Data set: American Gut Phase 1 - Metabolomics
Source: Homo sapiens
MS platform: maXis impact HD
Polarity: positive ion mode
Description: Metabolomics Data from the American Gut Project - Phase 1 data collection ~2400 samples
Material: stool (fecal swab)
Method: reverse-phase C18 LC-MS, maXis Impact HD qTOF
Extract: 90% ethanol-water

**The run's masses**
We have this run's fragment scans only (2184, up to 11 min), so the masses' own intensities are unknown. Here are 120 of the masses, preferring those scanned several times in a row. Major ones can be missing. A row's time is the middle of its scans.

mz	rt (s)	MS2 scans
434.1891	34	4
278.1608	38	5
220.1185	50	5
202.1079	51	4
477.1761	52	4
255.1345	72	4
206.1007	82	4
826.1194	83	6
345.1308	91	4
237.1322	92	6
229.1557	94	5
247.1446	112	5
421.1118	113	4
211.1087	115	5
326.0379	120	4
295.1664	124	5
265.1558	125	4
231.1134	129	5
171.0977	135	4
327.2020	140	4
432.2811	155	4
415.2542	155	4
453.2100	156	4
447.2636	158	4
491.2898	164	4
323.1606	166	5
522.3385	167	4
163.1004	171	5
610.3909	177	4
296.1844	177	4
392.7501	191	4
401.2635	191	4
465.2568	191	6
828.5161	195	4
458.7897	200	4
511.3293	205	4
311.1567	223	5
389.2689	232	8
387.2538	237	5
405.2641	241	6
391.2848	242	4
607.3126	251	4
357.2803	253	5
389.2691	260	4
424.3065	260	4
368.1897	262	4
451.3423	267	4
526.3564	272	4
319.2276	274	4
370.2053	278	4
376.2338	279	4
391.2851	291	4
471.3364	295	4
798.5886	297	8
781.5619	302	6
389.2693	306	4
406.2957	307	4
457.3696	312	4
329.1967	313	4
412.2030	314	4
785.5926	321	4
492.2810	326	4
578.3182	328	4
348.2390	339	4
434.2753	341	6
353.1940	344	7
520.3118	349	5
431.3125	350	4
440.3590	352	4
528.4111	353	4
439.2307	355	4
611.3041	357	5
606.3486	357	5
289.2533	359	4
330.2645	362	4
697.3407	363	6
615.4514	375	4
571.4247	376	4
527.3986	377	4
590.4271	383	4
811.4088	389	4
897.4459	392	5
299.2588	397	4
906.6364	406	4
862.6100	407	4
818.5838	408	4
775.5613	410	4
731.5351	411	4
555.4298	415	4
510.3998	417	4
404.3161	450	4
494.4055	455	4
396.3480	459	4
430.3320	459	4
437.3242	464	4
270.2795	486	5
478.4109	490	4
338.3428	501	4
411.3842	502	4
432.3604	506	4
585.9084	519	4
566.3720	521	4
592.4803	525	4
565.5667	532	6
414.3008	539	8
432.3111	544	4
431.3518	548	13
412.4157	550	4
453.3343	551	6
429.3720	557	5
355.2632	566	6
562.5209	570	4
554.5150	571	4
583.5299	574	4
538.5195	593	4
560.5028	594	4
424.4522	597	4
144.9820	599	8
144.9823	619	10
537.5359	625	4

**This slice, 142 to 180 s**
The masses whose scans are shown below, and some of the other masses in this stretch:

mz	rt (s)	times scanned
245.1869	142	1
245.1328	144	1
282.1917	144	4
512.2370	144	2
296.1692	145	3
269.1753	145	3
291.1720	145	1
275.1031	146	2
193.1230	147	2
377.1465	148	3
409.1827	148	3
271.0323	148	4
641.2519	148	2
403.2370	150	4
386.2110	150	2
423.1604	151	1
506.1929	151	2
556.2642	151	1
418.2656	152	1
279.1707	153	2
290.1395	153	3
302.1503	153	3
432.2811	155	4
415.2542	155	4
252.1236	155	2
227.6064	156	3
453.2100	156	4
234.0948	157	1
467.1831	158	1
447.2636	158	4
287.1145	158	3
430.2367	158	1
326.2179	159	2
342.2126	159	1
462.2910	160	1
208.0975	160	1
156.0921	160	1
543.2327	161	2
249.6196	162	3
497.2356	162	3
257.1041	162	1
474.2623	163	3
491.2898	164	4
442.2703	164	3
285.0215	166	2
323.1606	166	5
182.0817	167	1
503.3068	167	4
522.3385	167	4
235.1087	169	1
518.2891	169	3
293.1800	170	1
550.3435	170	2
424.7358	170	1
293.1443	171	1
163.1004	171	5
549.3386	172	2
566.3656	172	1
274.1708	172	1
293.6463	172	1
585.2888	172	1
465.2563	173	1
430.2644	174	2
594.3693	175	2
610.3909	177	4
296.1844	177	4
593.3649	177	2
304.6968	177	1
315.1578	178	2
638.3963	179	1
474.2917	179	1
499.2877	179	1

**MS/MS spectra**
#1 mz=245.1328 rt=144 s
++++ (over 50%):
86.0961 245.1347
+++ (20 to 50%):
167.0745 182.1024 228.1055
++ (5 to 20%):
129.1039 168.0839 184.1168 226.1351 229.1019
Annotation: Losses from the precursor: NH3 to 228.1055. Low-mass fragments fit 86.0961 C5H12N+. Possible markers: 86.0961 (leucine or isoleucine immonium).

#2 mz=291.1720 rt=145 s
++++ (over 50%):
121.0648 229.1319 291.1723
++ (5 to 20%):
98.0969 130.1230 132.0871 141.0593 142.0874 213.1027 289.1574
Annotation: Low-mass fragments fit 142.0874 C7H12NO2+, 98.0969 C6H12N+.

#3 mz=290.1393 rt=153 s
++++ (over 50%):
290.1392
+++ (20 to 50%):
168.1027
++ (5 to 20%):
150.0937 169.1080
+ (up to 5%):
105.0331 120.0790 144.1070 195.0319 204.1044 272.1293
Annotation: [M+H]+ of C16H19NO4; best candidate, uncertain: Norcocaine, COC(=O)C1C2CCC(CC1OC(=O)c1ccccc1)N2. Likely class: Benzene and substituted derivatives.
Ranked candidates for C16H19NO4 [M+H]+:
  Norcocaine, COC(=O)C1C2CCC(CC1OC(=O)c1ccccc1)N2, p=0.58
  Benzoylecgonine, CN1C2CCC1C(C(=O)O)C(OC(=O)c1ccccc1)C2, p=0.30
  COC(=O)C1C2CCC(CC1C(=O)Oc1ccccc1)N2, p=0.04
  none of these, p=0.08
Annotated peaks:
  m/z 290.1392 C16H20NO4+ precursor
  m/z 272.1293 C16H18NO3+
  m/z 168.1027 C9H14NO2+
  m/z 105.0331 C7H5O+

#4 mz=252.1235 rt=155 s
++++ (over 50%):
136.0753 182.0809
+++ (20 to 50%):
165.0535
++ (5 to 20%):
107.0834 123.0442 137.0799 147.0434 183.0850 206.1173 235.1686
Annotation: Ion C13H18NO4+, likely [M+H]+ of C13H17NO4; structure open. A better scan would help confirm this.
Ranked candidates for C13H17NO4 [M+H]+:
  Tyr-C4:0, CCCC(=O)NC(Cc1ccc(O)cc1)C(=O)O, p=0.29
  CC(C)C(=O)NC(Cc1ccc(O)cc1)C(=O)O, p=0.07
  none of these, p=0.64
Annotated peaks:
  m/z 206.1173 C12H16NO2+
  m/z 182.0809 C9H12NO3+
  m/z 136.0753 C8H10NO+
  m/z 123.0442 C7H7O2+

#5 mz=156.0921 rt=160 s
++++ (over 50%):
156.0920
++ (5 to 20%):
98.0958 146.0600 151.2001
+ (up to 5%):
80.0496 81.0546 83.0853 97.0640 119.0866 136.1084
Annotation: Low-mass fragments fit 119.0866 C9H11+.

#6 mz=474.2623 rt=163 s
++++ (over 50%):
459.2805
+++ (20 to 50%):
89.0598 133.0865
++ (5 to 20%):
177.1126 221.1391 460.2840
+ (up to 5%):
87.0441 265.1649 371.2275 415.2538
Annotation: Low-mass fragments fit 133.0865 C6H13O3+, 89.0598 C4H9O2+. Possible markers: 133.0865 (polyethylene glycol unit), 89.0598 (polyethylene glycol unit).

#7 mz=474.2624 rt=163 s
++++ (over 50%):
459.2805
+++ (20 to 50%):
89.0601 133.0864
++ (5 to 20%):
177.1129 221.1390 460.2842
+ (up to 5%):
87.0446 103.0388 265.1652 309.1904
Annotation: Low-mass fragments fit 133.0864 C6H13O3+, 89.0601 C4H9O2+. Possible markers: 133.0864 (polyethylene glycol unit), 89.0601 (polyethylene glycol unit).

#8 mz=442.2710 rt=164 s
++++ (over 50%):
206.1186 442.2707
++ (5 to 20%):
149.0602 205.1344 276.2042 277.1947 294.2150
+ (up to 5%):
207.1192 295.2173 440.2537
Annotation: Ion C25H36N3O4+, likely [M+H]+ of C25H35N3O4; structure open. Likely class: Phenols.
Ranked candidates for C25H35N3O4 [M+H]+:
  NCCCCN(CCCNC(=O)CCc1ccc(O)cc1)C(=O)CCc1ccc(O)cc1 (in silico), p=0.11
  O=C(CCc1ccc(O)cc1)NCCCCNCCCNC(=O)CCc1ccc(O)cc1 (in silico), p=0.05
  none of these, p=0.84
Annotated peaks:
  m/z 442.2707 C25H36N3O4+ precursor
  m/z 277.1947 C21H25+
  m/z 206.1186 C12H16NO2+
  m/z 205.1344 C12H17N2O+
  m/z 149.0602 C9H9O2+

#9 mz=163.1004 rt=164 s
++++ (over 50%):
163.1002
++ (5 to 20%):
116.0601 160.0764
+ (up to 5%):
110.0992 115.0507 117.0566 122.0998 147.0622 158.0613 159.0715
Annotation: Not annotated.

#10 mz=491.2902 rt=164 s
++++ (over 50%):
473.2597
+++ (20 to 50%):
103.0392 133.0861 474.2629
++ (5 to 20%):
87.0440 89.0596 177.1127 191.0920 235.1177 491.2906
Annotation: Tentative composition C28H44O5P+. This spectrum alone may not be enough to confirm it.

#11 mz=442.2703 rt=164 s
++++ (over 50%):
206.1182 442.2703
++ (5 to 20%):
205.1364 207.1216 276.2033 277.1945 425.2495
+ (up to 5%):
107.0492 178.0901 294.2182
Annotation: Tentative composition C25H36N3O4+. A better scan would help confirm this.
Annotated peaks:
  m/z 442.2703 C25H36N3O4+ precursor
  m/z 294.2182 C16H28N3O2+
  m/z 277.1945 C21H25+
  m/z 206.1182 C12H16NO2+
  m/z 107.0492 C7H7O+

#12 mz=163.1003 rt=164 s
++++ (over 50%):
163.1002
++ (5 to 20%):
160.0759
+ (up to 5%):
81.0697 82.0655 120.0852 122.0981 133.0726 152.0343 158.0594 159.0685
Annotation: No annotation.

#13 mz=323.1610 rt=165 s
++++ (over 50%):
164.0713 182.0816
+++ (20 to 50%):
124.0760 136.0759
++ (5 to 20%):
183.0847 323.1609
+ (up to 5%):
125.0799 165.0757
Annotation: Tentative composition C16H23N2O5+.
Annotated peaks:
  m/z 323.1609 C16H23N2O5+ precursor
  m/z 182.0816 C9H12NO3+
  m/z 164.0713 C9H10NO2+
  m/z 136.0759 C8H10NO+
  m/z 124.0760 C7H10NO+

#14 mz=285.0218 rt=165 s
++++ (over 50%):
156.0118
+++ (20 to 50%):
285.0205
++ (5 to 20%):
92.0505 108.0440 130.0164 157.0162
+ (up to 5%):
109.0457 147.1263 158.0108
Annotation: [M+H]+ of C10H9ClN4O2S, probably Sulfachloropyridazine, Nc1ccc(S(=O)(=O)Nc2ccc(Cl)nn2)cc1. Likely class: Benzene and substituted derivatives.
Ranked candidates for C10H9ClN4O2S [M+H]+:
  Sulfachloropyridazine, Nc1ccc(S(=O)(=O)Nc2ccc(Cl)nn2)cc1, p=0.89
  Sulfaclozine, Nc1ccc(S(=O)(=O)Nc2cncc(Cl)n2)cc1, p=0.04
  none of these, p=0.07
Annotated peaks:
  m/z 285.0205 C10H10ClN4O2S+ precursor
  m/z 156.0118 C6H6NO2S+ (*S(=O)(=O)c1ccc(N)cc1)
  m/z 130.0164 C4H5ClN3+ (*Nc1ccc(Cl)nn1)
  m/z 108.0440 C6H6NO+
  m/z 92.0505 C6H6N+ (*c1ccc(N)cc1)

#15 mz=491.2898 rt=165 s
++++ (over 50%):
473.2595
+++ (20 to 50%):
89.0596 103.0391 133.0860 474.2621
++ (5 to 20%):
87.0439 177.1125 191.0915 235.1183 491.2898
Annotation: Tentative composition C28H44O5P+. This spectrum alone may not be enough to confirm it.

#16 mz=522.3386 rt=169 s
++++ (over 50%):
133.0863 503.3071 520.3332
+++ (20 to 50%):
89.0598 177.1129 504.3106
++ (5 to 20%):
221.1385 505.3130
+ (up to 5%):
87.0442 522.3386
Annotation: Low-mass fragments fit 133.0863 C6H13O3+, 89.0598 C4H9O2+. Possible markers: 133.0863 (polyethylene glycol unit), 89.0598 (polyethylene glycol unit).

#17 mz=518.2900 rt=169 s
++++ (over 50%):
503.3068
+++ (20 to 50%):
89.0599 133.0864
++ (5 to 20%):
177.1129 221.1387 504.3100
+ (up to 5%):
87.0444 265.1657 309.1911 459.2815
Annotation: Low-mass fragments fit 133.0864 C6H13O3+, 89.0599 C4H9O2+. Possible markers: 133.0864 (polyethylene glycol unit), 89.0599 (polyethylene glycol unit).

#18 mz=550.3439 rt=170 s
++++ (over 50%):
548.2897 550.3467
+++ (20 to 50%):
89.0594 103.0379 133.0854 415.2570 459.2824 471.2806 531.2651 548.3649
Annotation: Tentative composition C23H52NO13+.
Annotated peaks:
  m/z 550.3467 C23H52NO13+ precursor
  m/z 471.2806 C21H43O11+
  m/z 459.2824 C20H43O11+
  m/z 133.0854 C6H13O3+
  m/z 89.0594 C4H9O2+

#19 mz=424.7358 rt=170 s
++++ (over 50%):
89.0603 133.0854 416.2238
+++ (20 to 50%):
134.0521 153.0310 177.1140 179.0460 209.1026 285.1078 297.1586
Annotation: Low-mass fragments fit 89.0603 C4H9O2+. Possible markers: 89.0603 (polyethylene glycol unit).

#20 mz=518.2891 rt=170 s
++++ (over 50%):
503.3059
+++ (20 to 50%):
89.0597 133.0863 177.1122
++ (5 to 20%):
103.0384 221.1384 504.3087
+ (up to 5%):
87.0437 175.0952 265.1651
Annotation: Low-mass fragments fit 103.0384 C4H7O3+, 89.0597 C4H9O2+. Possible markers: 89.0597 (polyethylene glycol unit).

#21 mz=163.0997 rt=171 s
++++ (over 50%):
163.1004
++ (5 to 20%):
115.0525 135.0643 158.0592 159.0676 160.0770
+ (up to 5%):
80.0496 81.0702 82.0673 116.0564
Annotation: Low-mass fragments fit 80.0496 C5H6N+.

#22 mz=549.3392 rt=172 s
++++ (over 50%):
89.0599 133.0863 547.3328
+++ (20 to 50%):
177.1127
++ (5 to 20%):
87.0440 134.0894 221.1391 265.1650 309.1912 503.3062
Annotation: Low-mass fragments fit 133.0863 C6H13O3+, 89.0599 C4H9O2+, 87.0440 C4H7O2+. Possible markers: 133.0863 (polyethylene glycol unit), 89.0599 (polyethylene glycol unit).

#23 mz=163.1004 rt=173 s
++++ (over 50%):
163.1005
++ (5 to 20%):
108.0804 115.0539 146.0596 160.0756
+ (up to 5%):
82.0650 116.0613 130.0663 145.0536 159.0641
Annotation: Low-mass fragments fit 108.0804 C7H10N+.

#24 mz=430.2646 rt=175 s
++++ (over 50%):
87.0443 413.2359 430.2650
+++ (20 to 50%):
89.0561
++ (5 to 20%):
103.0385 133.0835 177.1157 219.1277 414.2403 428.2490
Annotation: Low-mass fragments fit 103.0385 C4H7O3+, 87.0443 C4H7O2+.

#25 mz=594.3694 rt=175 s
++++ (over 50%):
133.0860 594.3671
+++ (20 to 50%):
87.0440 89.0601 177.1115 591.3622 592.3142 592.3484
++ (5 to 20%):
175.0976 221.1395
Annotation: Ion C25H56NO14+, likely [M+NH4]+ of C25H52O14; structure open. Likely class: Organooxygen compounds.
Annotated peaks:
  m/z 594.3671 C25H56NO14+ precursor
  m/z 221.1395 C10H21O5+
  m/z 177.1115 C8H17O4+
  m/z 175.0976 C8H15O4+
  m/z 133.0860 C6H13O3+
  m/z 89.0601 C4H9O2+
  m/z 87.0440 C4H7O2+

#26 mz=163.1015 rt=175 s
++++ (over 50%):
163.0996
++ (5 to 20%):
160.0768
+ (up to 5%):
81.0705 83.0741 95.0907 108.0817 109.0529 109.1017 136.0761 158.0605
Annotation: Low-mass fragments fit 136.0761 C8H10NO+, 109.1017 C8H13+, 108.0817 C7H10N+. Possible markers: 136.0761 (tyrosine immonium).

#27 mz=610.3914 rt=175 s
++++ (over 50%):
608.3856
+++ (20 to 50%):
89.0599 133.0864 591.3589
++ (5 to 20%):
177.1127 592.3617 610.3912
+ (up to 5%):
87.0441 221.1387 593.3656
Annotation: Low-mass fragments fit 133.0864 C6H13O3+, 89.0599 C4H9O2+. Possible markers: 133.0864 (polyethylene glycol unit), 89.0599 (polyethylene glycol unit).

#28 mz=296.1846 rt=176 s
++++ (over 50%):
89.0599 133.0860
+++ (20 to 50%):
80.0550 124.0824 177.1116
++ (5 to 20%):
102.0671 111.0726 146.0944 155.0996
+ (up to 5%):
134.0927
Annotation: Tentative formulas, best first: C16H26NO4+, score 0.23. Low-mass fragments fit 89.0599 C4H9O2+. Possible markers: 89.0599 (polyethylene glycol unit).

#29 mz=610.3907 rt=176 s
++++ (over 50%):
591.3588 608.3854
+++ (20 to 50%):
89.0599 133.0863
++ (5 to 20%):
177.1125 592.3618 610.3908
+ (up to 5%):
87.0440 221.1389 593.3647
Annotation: Low-mass fragments fit 133.0863 C6H13O3+, 89.0599 C4H9O2+. Possible markers: 133.0863 (polyethylene glycol unit), 89.0599 (polyethylene glycol unit).

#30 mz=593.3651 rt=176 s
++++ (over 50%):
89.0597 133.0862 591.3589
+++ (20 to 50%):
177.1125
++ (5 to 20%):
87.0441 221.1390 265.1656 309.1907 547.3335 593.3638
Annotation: Low-mass fragments fit 89.0597 C4H9O2+, 87.0441 C4H7O2+. Possible markers: 89.0597 (polyethylene glycol unit).

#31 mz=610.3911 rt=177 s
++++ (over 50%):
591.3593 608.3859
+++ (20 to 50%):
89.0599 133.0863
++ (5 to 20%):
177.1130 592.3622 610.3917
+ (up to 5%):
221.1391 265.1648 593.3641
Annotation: Low-mass fragments fit 133.0863 C6H13O3+, 89.0599 C4H9O2+. Possible markers: 133.0863 (polyethylene glycol unit), 89.0599 (polyethylene glycol unit).

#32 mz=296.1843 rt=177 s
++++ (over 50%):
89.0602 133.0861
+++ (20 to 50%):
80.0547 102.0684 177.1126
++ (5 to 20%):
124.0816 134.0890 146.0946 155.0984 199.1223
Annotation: Tentative formulas, best first: C16H26NO4+, score 0.22. Low-mass fragments fit 89.0602 C4H9O2+. Possible markers: 89.0602 (polyethylene glycol unit).

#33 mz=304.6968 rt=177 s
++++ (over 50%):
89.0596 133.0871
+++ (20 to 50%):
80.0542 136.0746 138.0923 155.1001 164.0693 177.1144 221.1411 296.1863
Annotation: Low-mass fragments fit 89.0596 C4H9O2+. Possible markers: 89.0596 (polyethylene glycol unit).

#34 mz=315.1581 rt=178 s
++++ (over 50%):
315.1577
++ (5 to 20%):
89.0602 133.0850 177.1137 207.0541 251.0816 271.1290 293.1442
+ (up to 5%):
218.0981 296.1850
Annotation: Tentative composition C19H23O4+. A better scan would help confirm this.

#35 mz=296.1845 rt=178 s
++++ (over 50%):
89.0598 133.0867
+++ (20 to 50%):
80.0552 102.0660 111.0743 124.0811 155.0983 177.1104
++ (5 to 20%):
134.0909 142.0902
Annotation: Low-mass fragments fit 133.0867 C6H13O3+, 102.0660 C3H8N3O+, 89.0598 C4H9O2+. Possible markers: 133.0867 (polyethylene glycol unit), 89.0598 (polyethylene glycol unit).

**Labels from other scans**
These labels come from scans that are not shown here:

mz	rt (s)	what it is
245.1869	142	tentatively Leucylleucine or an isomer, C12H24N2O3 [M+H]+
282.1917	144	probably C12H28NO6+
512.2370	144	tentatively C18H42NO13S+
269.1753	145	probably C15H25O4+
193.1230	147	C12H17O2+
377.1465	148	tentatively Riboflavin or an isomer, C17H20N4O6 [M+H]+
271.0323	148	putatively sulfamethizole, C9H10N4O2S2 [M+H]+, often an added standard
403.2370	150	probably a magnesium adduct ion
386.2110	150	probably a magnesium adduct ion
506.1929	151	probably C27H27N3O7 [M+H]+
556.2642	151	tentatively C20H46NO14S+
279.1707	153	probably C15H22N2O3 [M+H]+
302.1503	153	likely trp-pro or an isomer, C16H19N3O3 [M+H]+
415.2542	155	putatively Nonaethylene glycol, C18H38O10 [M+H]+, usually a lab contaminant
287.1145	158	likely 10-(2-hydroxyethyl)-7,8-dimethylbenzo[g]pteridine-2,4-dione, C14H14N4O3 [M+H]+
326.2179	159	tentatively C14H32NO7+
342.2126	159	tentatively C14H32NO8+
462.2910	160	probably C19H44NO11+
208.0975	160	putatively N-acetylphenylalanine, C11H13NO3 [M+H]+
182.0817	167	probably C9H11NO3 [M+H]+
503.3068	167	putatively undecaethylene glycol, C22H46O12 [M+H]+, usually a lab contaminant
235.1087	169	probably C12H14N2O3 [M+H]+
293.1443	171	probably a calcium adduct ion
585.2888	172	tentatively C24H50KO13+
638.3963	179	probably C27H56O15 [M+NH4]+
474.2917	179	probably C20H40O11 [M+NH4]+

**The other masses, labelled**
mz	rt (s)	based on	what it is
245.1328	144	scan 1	unknown
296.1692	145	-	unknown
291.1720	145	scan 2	unknown
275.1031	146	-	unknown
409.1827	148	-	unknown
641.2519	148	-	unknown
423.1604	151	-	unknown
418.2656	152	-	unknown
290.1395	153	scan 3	tentatively Norcocaine, C16H19NO4 [M+H]+
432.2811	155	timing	probably [M+NH4]+ of the molecule that gives 415.2542 (putatively Nonaethylene glycol), usually a lab contaminant
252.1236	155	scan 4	probably C13H17NO4 [M+H]+
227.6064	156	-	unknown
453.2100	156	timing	probably [M+K]+ of the molecule that gives 415.2542 (putatively Nonaethylene glycol), usually a lab contaminant
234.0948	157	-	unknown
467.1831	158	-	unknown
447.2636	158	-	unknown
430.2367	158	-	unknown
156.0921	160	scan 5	unknown
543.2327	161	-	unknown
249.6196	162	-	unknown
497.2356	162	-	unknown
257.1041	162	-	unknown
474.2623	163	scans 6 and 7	unknown
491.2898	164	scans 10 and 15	tentatively C28H44O5P+
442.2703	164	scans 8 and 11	probably C25H35N3O4 [M+H]+
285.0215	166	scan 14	likely Sulfachloropyridazine, C10H9ClN4O2S [M+H]+, often an added standard
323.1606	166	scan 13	tentatively C16H23N2O5+
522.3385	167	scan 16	unknown
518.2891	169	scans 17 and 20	unknown
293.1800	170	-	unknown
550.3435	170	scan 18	tentatively C23H52NO13+
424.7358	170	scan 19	unknown
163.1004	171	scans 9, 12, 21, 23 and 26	unknown
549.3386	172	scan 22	unknown
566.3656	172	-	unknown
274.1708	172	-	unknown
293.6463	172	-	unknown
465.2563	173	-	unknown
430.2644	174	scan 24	unknown
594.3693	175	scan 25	probably C25H52O14 [M+NH4]+
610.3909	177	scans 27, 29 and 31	unknown
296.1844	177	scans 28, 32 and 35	unknown
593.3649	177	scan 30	unknown
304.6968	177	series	likely an ethoxylated polymer, in a series 44.026 Da apart in neutral mass
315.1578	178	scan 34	tentatively C19H23O4+
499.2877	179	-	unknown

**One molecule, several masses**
- At 155 s, 3 masses probably come from one molecule, putatively Nonaethylene glycol (C18H38O10), usually a lab contaminant: 415.2542 [M+H]+, 432.2811 [M+NH4]+ and 453.2100 [M+K]+.